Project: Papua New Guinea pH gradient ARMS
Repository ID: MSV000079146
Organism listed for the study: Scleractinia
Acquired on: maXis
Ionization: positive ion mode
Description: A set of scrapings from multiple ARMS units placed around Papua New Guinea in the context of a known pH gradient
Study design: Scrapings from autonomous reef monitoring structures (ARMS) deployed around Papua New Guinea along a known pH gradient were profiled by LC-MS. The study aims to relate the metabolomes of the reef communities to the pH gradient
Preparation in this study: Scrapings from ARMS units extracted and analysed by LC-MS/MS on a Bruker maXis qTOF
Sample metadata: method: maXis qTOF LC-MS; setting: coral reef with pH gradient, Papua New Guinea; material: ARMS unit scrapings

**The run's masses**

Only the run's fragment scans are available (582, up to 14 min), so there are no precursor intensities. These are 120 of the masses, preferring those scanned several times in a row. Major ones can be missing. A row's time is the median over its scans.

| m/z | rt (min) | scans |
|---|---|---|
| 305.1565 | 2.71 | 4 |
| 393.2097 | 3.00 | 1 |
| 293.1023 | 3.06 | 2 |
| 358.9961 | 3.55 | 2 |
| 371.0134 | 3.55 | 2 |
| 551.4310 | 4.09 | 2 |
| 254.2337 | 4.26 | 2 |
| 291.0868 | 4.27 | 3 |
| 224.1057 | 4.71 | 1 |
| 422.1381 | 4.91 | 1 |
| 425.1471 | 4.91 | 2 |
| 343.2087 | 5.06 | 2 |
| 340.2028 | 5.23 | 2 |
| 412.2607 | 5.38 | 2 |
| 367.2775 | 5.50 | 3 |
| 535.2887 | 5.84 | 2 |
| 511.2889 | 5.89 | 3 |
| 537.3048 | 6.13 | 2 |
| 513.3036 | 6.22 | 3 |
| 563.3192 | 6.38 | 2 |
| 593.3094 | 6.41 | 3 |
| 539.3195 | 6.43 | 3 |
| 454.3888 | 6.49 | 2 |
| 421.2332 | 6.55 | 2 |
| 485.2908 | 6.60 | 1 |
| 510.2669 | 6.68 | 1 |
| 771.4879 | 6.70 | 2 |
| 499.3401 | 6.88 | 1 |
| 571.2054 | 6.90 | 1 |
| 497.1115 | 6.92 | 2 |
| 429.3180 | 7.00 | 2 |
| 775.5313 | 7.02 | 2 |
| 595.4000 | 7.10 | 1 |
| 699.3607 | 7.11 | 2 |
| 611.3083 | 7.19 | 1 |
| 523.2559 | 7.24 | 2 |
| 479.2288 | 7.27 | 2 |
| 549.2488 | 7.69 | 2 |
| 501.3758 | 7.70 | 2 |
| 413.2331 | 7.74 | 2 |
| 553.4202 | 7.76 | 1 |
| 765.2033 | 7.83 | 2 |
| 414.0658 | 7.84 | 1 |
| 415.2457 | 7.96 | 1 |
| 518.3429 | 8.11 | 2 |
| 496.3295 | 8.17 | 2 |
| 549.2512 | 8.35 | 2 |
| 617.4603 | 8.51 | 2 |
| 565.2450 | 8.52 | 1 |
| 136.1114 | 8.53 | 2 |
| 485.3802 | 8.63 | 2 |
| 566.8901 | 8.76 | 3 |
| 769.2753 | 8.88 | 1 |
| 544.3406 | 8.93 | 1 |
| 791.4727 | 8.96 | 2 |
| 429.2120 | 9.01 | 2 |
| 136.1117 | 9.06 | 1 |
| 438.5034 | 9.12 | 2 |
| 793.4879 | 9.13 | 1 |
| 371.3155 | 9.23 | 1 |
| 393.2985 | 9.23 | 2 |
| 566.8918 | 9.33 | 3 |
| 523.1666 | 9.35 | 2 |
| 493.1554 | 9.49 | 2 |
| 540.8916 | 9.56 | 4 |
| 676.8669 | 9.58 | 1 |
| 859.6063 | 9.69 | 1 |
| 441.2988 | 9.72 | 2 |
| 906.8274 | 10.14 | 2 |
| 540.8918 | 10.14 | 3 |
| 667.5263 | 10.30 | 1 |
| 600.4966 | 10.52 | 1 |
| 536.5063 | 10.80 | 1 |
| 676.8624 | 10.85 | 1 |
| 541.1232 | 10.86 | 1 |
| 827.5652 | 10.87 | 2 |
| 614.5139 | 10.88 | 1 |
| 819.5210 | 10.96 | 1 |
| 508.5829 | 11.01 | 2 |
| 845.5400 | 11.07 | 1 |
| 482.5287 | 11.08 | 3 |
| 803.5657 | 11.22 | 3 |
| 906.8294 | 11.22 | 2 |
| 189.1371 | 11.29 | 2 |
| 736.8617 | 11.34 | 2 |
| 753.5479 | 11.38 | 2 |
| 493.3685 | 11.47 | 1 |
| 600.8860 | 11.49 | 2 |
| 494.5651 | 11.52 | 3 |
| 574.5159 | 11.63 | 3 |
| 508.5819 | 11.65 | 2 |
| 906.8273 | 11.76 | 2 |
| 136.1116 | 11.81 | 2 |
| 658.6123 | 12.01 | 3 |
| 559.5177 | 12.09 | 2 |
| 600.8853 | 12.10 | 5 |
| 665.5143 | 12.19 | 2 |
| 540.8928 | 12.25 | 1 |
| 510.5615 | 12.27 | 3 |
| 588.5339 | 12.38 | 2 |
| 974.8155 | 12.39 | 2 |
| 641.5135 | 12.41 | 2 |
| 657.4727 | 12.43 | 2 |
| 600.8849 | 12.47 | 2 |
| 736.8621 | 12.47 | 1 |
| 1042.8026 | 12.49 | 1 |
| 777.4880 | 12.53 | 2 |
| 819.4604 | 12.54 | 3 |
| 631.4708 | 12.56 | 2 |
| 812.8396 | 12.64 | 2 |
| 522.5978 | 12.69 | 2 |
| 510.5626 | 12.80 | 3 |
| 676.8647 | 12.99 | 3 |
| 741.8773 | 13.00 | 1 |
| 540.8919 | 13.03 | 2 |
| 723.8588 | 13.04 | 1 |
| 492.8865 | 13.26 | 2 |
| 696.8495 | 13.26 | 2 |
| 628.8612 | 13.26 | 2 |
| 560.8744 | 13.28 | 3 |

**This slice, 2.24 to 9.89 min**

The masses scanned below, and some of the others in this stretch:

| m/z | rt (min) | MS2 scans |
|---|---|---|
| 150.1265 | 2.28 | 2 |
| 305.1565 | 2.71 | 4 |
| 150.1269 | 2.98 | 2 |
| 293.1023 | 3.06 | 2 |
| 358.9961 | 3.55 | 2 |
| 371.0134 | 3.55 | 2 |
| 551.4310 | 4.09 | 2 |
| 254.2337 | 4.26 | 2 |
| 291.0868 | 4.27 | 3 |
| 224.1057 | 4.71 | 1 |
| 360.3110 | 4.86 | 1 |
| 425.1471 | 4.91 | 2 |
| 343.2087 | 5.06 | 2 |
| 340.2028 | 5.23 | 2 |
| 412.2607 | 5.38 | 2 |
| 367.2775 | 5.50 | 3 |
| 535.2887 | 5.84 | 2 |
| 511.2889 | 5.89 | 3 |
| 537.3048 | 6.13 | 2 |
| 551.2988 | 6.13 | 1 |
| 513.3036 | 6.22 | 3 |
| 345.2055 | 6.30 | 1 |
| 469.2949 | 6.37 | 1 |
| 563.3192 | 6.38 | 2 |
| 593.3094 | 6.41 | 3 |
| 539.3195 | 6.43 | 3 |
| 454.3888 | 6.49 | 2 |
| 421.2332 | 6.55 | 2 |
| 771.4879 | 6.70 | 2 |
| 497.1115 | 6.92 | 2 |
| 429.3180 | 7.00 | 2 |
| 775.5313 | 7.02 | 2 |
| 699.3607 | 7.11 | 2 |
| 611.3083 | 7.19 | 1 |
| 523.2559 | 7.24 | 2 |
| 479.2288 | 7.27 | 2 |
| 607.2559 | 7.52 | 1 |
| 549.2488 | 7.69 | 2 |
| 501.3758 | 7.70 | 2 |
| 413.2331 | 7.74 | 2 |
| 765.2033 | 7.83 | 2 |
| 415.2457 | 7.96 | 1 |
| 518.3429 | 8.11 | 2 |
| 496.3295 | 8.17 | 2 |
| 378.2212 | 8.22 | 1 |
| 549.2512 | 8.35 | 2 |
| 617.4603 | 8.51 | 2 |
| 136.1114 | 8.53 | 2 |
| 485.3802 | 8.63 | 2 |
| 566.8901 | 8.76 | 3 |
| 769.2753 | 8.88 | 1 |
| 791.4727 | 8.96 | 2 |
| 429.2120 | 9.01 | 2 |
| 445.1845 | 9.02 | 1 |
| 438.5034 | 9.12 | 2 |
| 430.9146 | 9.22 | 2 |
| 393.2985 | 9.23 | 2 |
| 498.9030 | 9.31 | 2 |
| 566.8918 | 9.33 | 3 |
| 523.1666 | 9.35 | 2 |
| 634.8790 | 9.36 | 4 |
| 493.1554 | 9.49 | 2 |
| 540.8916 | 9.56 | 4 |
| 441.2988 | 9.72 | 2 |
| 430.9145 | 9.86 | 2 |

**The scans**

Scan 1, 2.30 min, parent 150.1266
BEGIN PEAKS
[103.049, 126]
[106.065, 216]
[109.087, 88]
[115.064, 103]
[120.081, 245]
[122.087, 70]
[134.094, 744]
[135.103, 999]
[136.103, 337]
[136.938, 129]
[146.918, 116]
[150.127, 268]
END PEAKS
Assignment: Tentative composition C10H16N+. This scan alone may not settle the call.
Annotated peaks: 150.127 precursor | 134.094 C9H12N+ loss of CH4 | 120.081 C8H10N+ loss of C2H6 | 106.065 C7H8N+ loss of C3H8

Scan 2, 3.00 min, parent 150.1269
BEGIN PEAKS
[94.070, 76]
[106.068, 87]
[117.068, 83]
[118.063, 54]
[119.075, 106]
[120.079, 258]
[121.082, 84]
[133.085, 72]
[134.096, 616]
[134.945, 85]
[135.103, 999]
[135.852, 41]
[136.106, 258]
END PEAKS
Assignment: Tentative composition C10H16N+. This scan alone may not settle the call.
Annotated peaks: 134.096 C9H12N+ loss of CH4 | 120.079 C8H10N+ loss of C2H6

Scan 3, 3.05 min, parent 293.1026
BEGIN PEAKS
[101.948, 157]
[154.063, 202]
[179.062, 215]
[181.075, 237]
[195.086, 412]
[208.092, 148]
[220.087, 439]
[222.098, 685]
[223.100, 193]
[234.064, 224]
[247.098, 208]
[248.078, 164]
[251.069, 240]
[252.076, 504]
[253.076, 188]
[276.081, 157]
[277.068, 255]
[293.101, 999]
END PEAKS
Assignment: Tentative composition C16H13N4O2+.

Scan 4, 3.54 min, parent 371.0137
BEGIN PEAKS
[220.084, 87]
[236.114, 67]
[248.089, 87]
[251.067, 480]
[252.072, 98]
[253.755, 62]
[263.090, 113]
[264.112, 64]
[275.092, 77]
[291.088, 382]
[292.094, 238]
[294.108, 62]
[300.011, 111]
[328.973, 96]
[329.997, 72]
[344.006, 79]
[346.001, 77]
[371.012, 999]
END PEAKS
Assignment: Tentative composition C16H12BrN4O2+.
Annotated peaks: 371.012 precursor | 300.011 C14H11BrN3+ loss of C2HNO2 | 291.088 C16H11N4O2+ loss of HBr | 275.092 C16H11N4O+ loss of HBrO | 263.090 C15H11N4O+ | 220.084 C14H10N3+

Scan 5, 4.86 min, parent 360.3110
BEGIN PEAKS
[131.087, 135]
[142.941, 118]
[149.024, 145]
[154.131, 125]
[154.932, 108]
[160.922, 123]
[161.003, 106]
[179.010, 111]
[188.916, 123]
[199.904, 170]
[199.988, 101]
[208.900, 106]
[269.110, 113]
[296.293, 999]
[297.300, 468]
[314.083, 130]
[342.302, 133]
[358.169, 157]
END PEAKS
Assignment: Tentative composition C20H42NO4+.

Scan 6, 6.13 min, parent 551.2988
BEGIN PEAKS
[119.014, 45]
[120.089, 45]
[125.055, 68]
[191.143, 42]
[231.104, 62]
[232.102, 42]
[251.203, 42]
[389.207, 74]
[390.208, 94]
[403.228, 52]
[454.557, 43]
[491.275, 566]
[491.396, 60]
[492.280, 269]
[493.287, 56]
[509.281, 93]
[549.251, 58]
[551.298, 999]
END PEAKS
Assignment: Tentative composition C31H44NaO7+.
Annotated peaks: 551.298 precursor | 509.281 C29H42NaO6+ loss of C2H2O | 493.287 C29H42NaO5+ loss of C2H2O2 | 491.275 C29H40NaO5+ loss of C2H4O2 | 403.228 C25H32NaO3+ | 389.207 C24H30NaO3+ | 191.143 C13H19O+

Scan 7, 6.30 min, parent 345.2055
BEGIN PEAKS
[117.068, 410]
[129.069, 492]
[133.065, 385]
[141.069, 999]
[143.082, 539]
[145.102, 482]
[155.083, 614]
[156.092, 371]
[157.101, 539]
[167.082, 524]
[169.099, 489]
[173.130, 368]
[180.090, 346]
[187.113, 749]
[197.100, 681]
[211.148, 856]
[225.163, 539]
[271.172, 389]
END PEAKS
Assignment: Tentative composition C21H29O4+.
Annotated peaks: 225.163 C17H21+ | 211.148 C16H19+ | 187.113 C13H15O+ | 169.099 C13H13+ | 157.101 C12H13+ | 155.083 C12H11+ | 145.102 C11H13+ | 141.069 C11H9+ | 133.065 C9H9O+ | 129.069 C10H9+ | 117.068 C9H9+

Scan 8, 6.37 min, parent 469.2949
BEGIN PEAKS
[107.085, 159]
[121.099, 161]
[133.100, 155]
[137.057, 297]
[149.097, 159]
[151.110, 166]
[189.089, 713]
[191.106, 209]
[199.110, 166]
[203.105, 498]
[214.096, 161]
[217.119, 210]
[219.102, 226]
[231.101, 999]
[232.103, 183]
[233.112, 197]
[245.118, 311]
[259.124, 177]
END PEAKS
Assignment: Tentative composition C29H41O5+.
Annotated peaks: 245.118 C15H17O3+ | 231.101 C14H15O3+ | 219.102 C13H15O3+ | 203.105 C13H15O2+ | 199.110 C14H15O+ | 191.106 C12H15O2+ | 189.089 C12H13O2+ | 151.110 C10H15O+ | 149.097 C10H13O+ | 133.100 C10H13+ | 121.099 C9H13+ | 107.085 C8H11+

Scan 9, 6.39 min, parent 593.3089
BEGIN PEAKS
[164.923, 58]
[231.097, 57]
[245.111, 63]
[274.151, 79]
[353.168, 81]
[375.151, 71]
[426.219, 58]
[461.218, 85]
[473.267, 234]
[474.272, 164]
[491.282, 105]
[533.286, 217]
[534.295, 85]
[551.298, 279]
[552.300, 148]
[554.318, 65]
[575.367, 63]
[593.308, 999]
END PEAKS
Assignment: Tentative composition C33H46NaO8+.
Annotated peaks: 593.308 precursor | 533.286 C31H42NaO6+ loss of C2H4O2 | 491.282 C31H39O5+ | 353.168 C20H26NaO4+ | 245.111 C13H18NaO3+ | 231.097 C12H16NaO3+

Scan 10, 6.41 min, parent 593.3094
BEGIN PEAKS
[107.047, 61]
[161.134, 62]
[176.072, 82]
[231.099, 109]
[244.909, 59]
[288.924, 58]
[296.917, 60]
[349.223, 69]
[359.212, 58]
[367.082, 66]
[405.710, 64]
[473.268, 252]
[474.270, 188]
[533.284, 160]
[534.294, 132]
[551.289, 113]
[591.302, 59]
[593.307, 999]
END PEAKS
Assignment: Tentative composition C33H46NaO8+.
Annotated peaks: 533.284 C31H42NaO6+ loss of C2H4O2 | 367.082 C18H16NaO7+ | 349.223 C17H33O7+ | 161.134 C12H17+

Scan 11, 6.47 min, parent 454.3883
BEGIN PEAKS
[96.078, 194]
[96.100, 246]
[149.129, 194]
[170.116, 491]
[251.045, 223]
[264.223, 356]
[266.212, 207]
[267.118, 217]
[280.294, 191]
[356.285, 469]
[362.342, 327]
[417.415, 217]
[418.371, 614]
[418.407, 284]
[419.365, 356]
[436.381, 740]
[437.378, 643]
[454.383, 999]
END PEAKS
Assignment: Tentative composition C27H52NO4+. Much of the strong signal is not assigned to this ion.

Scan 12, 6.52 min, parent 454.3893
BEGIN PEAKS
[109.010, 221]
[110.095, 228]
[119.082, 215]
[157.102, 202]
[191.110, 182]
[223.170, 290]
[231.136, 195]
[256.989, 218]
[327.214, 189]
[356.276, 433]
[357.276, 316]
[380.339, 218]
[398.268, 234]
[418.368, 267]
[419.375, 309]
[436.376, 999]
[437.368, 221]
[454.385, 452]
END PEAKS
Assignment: Tentative composition C27H52NO4+.

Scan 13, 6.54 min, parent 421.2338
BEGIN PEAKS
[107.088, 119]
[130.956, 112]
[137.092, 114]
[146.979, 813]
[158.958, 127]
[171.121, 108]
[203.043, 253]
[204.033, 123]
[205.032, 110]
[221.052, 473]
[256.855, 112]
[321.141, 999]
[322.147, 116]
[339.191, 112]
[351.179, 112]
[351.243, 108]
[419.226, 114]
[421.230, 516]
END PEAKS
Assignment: [M+Na]+ of C18H39O7P; best candidate, uncertain: Tri(butoxyethyl)phosphate, CCCCOCCOP(=O)(OCCOCCCC)OCCOCCCC.

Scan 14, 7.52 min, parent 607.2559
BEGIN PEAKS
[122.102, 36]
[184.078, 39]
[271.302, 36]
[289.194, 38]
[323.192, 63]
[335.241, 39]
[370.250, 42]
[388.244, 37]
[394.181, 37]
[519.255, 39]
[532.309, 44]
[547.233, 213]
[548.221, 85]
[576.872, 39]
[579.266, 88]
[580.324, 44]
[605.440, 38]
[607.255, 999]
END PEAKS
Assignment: Tentative composition C35H35N4O6+. This spectrum alone may not be enough to confirm it.

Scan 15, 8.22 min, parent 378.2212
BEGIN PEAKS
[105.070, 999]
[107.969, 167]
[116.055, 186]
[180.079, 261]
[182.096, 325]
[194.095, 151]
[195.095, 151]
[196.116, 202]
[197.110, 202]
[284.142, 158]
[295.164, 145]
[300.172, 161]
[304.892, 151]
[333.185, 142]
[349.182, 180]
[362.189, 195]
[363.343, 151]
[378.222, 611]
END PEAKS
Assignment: Tentative composition C28H28N+.

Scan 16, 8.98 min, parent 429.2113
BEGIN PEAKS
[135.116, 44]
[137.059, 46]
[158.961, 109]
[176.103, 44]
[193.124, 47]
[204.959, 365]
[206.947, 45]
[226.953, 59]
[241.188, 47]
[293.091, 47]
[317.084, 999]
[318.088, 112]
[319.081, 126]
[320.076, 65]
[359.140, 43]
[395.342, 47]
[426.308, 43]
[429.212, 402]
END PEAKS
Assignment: Likely formula C20H38O4S2 ([M+Na]+, ion C20H38NaO4S2+). This scan alone may not settle the call.
Annotated peaks: 429.212 precursor | 317.084 C12H22NaO4S2+ | 204.959 C4H6NaO4S2+
Possible structures for C20H38O4S2 [M+Na]+ (probability): CCCCC(CC)COC(=O)CSSCC(=O)OCC(CC)CCCC, p=0.16 | CCCCC(CC)COC(=O)C(S)C(S)C(=O)OCC(CC)CCCC (in silico), p=0.03 | other, p=0.81

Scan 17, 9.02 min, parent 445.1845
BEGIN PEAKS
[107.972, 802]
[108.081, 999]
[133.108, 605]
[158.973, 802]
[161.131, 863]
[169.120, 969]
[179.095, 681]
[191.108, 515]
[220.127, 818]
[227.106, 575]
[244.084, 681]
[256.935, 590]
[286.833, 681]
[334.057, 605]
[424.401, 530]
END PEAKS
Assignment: Appears at about the same time as scan 16, and together they fit one molecule, C20H38O4S2, as [M+Na]+ there and [M+K]+ here. That would make the ion C20H38KO4S2+.

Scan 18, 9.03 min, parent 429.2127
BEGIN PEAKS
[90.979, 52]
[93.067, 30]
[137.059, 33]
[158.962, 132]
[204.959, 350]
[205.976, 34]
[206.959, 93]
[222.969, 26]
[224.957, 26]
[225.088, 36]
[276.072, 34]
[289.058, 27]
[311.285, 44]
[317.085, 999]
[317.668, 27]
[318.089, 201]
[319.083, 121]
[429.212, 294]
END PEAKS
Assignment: Likely formula C20H38O4S2 ([M+Na]+, ion C20H38NaO4S2+).
Annotated peaks: 429.212 precursor | 317.085 C12H22NaO4S2+ | 204.959 C4H6NaO4S2+
Possible structures for C20H38O4S2 [M+Na]+ (probability): CCCCC(CC)COC(=O)CSSCC(=O)OCC(CC)CCCC, p=0.24 | CCCCC(CC)COC(=O)C(S)C(S)C(=O)OCC(CC)CCCC (in silico), p=0.04 | other, p=0.72

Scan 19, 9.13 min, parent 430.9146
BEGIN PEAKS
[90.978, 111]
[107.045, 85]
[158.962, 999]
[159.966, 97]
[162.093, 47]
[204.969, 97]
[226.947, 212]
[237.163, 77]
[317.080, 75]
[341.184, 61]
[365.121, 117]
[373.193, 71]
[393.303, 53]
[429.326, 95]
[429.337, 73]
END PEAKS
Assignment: Likely salt cluster ion.

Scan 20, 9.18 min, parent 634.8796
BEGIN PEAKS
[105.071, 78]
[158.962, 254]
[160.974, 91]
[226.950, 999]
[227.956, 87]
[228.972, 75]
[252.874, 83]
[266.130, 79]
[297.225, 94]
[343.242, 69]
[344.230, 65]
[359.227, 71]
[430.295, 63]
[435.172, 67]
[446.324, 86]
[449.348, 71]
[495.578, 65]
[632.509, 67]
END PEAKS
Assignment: Likely salt cluster ion. This scan alone may not settle the call.

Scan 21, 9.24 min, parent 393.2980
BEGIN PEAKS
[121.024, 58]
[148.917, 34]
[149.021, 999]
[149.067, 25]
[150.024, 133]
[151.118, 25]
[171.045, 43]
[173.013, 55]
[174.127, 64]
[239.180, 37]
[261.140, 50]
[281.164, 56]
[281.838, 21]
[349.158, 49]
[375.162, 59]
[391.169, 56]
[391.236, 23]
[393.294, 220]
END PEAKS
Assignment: Tentative composition C22H42NaO4+.
Annotated peaks: 393.294 precursor | 121.024 C5H6NaO2+
Possible structures for C22H42O4 [M+Na]+ (probability): Dioctyl adipate, CCCCCCCCOC(=O)CCCCC(=O)OCCCCCCCC, p=0.22 | Di(2-ethylhexyl) adipate, CCCCC(CC)COC(=O)CCCCC(=O)OCC(CC)CCCC, p=0.03 | other, p=0.75

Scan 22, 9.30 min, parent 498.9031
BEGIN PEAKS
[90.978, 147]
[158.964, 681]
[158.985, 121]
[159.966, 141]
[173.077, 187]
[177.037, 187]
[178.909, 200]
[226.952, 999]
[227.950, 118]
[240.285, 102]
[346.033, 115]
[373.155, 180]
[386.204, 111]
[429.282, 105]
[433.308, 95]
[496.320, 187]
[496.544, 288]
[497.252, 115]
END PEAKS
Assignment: Likely salt cluster ion. This scan alone may not settle the call.

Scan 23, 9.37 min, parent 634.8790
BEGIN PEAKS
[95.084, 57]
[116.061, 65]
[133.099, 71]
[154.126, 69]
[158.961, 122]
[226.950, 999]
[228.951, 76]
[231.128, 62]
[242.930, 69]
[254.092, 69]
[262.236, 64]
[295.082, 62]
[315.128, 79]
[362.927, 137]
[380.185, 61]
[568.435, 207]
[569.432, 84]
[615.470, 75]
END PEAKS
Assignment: Likely salt cluster ion. This scan alone may not settle the call.

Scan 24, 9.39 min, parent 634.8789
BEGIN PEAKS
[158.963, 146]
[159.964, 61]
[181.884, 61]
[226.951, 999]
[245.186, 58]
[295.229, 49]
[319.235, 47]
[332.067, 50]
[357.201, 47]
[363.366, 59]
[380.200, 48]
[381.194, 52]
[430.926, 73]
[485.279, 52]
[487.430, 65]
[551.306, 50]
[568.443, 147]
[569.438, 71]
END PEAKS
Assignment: Likely salt cluster ion. This scan alone may not settle the call.

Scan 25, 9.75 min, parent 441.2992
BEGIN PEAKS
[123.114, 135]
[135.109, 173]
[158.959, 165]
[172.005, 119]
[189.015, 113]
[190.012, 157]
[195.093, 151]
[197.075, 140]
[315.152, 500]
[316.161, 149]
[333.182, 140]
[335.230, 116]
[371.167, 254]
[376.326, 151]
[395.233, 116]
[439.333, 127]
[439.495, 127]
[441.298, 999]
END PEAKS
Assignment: Tentative composition C26H42NaO4+.

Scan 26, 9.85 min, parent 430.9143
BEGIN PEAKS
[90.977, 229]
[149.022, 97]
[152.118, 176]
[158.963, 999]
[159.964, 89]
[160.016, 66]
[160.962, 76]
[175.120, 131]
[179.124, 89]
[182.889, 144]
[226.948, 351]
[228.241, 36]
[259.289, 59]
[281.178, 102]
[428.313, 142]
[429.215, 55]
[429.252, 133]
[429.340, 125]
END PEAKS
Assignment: Likely salt cluster ion. This scan alone may not settle the call.

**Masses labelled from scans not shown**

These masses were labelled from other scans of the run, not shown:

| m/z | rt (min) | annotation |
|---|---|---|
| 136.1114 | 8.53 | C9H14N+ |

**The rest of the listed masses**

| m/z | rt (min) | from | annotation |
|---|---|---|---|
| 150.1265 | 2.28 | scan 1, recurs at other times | tentatively C10H16N+ (perhaps background, or a peak's tail) |
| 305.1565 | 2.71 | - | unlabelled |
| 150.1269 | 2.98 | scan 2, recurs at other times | tentatively C10H16N+ (perhaps background, or a peak's tail) |
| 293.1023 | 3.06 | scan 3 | tentatively C16H13N4O2+ |
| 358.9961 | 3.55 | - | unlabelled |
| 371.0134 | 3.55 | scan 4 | tentatively C16H12BrN4O2+ |
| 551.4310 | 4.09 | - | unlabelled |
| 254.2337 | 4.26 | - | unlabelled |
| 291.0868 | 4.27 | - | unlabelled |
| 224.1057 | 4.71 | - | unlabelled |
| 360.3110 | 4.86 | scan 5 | tentatively C20H42NO4+ |
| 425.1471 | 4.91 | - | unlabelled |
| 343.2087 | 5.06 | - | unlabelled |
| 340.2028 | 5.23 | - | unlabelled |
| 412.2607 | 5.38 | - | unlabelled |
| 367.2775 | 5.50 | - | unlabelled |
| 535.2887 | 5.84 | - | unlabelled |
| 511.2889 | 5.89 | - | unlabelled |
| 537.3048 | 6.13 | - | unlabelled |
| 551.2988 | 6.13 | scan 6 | tentatively C31H44NaO7+ |
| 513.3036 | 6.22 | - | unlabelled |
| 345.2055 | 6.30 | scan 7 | tentatively C21H29O4+ |
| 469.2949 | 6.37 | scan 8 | tentatively C29H41O5+ |
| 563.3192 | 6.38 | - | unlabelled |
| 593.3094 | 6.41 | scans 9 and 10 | tentatively C33H46NaO8+ |
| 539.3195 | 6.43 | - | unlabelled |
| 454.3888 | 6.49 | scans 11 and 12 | tentatively C27H52NO4+ (the spectrum may be mixed) |
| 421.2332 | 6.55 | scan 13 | tentatively Tri(butoxyethyl)phosphate, C18H39O7P [M+Na]+, usually a lab contaminant |
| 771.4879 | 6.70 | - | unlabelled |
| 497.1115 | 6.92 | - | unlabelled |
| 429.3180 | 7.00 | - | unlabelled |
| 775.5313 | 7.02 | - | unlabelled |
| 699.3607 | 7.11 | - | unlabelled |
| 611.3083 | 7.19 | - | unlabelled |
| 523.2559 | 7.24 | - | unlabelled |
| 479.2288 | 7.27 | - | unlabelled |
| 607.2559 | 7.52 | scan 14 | tentatively C35H35N4O6+ |
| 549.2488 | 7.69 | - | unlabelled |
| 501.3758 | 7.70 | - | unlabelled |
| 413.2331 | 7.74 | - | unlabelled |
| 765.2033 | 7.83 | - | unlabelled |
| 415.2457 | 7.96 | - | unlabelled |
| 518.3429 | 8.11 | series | likely a PEG-type polymer or detergent, one of a series with steps of C2H4O |
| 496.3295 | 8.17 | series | likely a PEG-type polymer or detergent, one of a series with steps of C2H4O |
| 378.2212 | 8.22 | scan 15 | tentatively C28H28N+ |
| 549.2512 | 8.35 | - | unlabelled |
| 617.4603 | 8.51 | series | likely a PEG-type polymer or detergent, one of a series with steps of C2H4O |
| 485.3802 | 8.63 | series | likely a PEG-type polymer or detergent, one of a series with steps of C2H4O |
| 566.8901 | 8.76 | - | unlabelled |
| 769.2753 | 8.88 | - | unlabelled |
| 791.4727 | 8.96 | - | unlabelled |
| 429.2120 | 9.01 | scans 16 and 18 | probably C20H38O4S2 [M+Na]+ |
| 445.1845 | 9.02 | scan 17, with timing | probably [M+K]+ of the molecule that gives 429.2120 (C20H38O4S2) |
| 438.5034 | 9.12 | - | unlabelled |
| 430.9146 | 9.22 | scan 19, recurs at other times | probably a salt cluster ion (perhaps background, or a peak's tail) |
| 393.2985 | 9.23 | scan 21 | tentatively C22H42NaO4+ |
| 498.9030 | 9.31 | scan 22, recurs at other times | probably a salt cluster ion (perhaps background, or a peak's tail) |
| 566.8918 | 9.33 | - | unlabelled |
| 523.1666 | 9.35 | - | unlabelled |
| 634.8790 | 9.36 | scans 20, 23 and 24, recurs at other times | probably a salt cluster ion (perhaps background, or a peak's tail) |
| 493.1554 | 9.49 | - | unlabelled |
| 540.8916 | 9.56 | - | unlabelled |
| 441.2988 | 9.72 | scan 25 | tentatively C26H42NaO4+ |
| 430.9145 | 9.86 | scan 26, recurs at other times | probably a salt cluster ion (perhaps background, or a peak's tail) |

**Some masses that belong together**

- At 9.01 min, 2 masses probably come from one molecule, C20H38O4S2: 429.2120 [M+Na]+ and 445.1845 [M+K]+.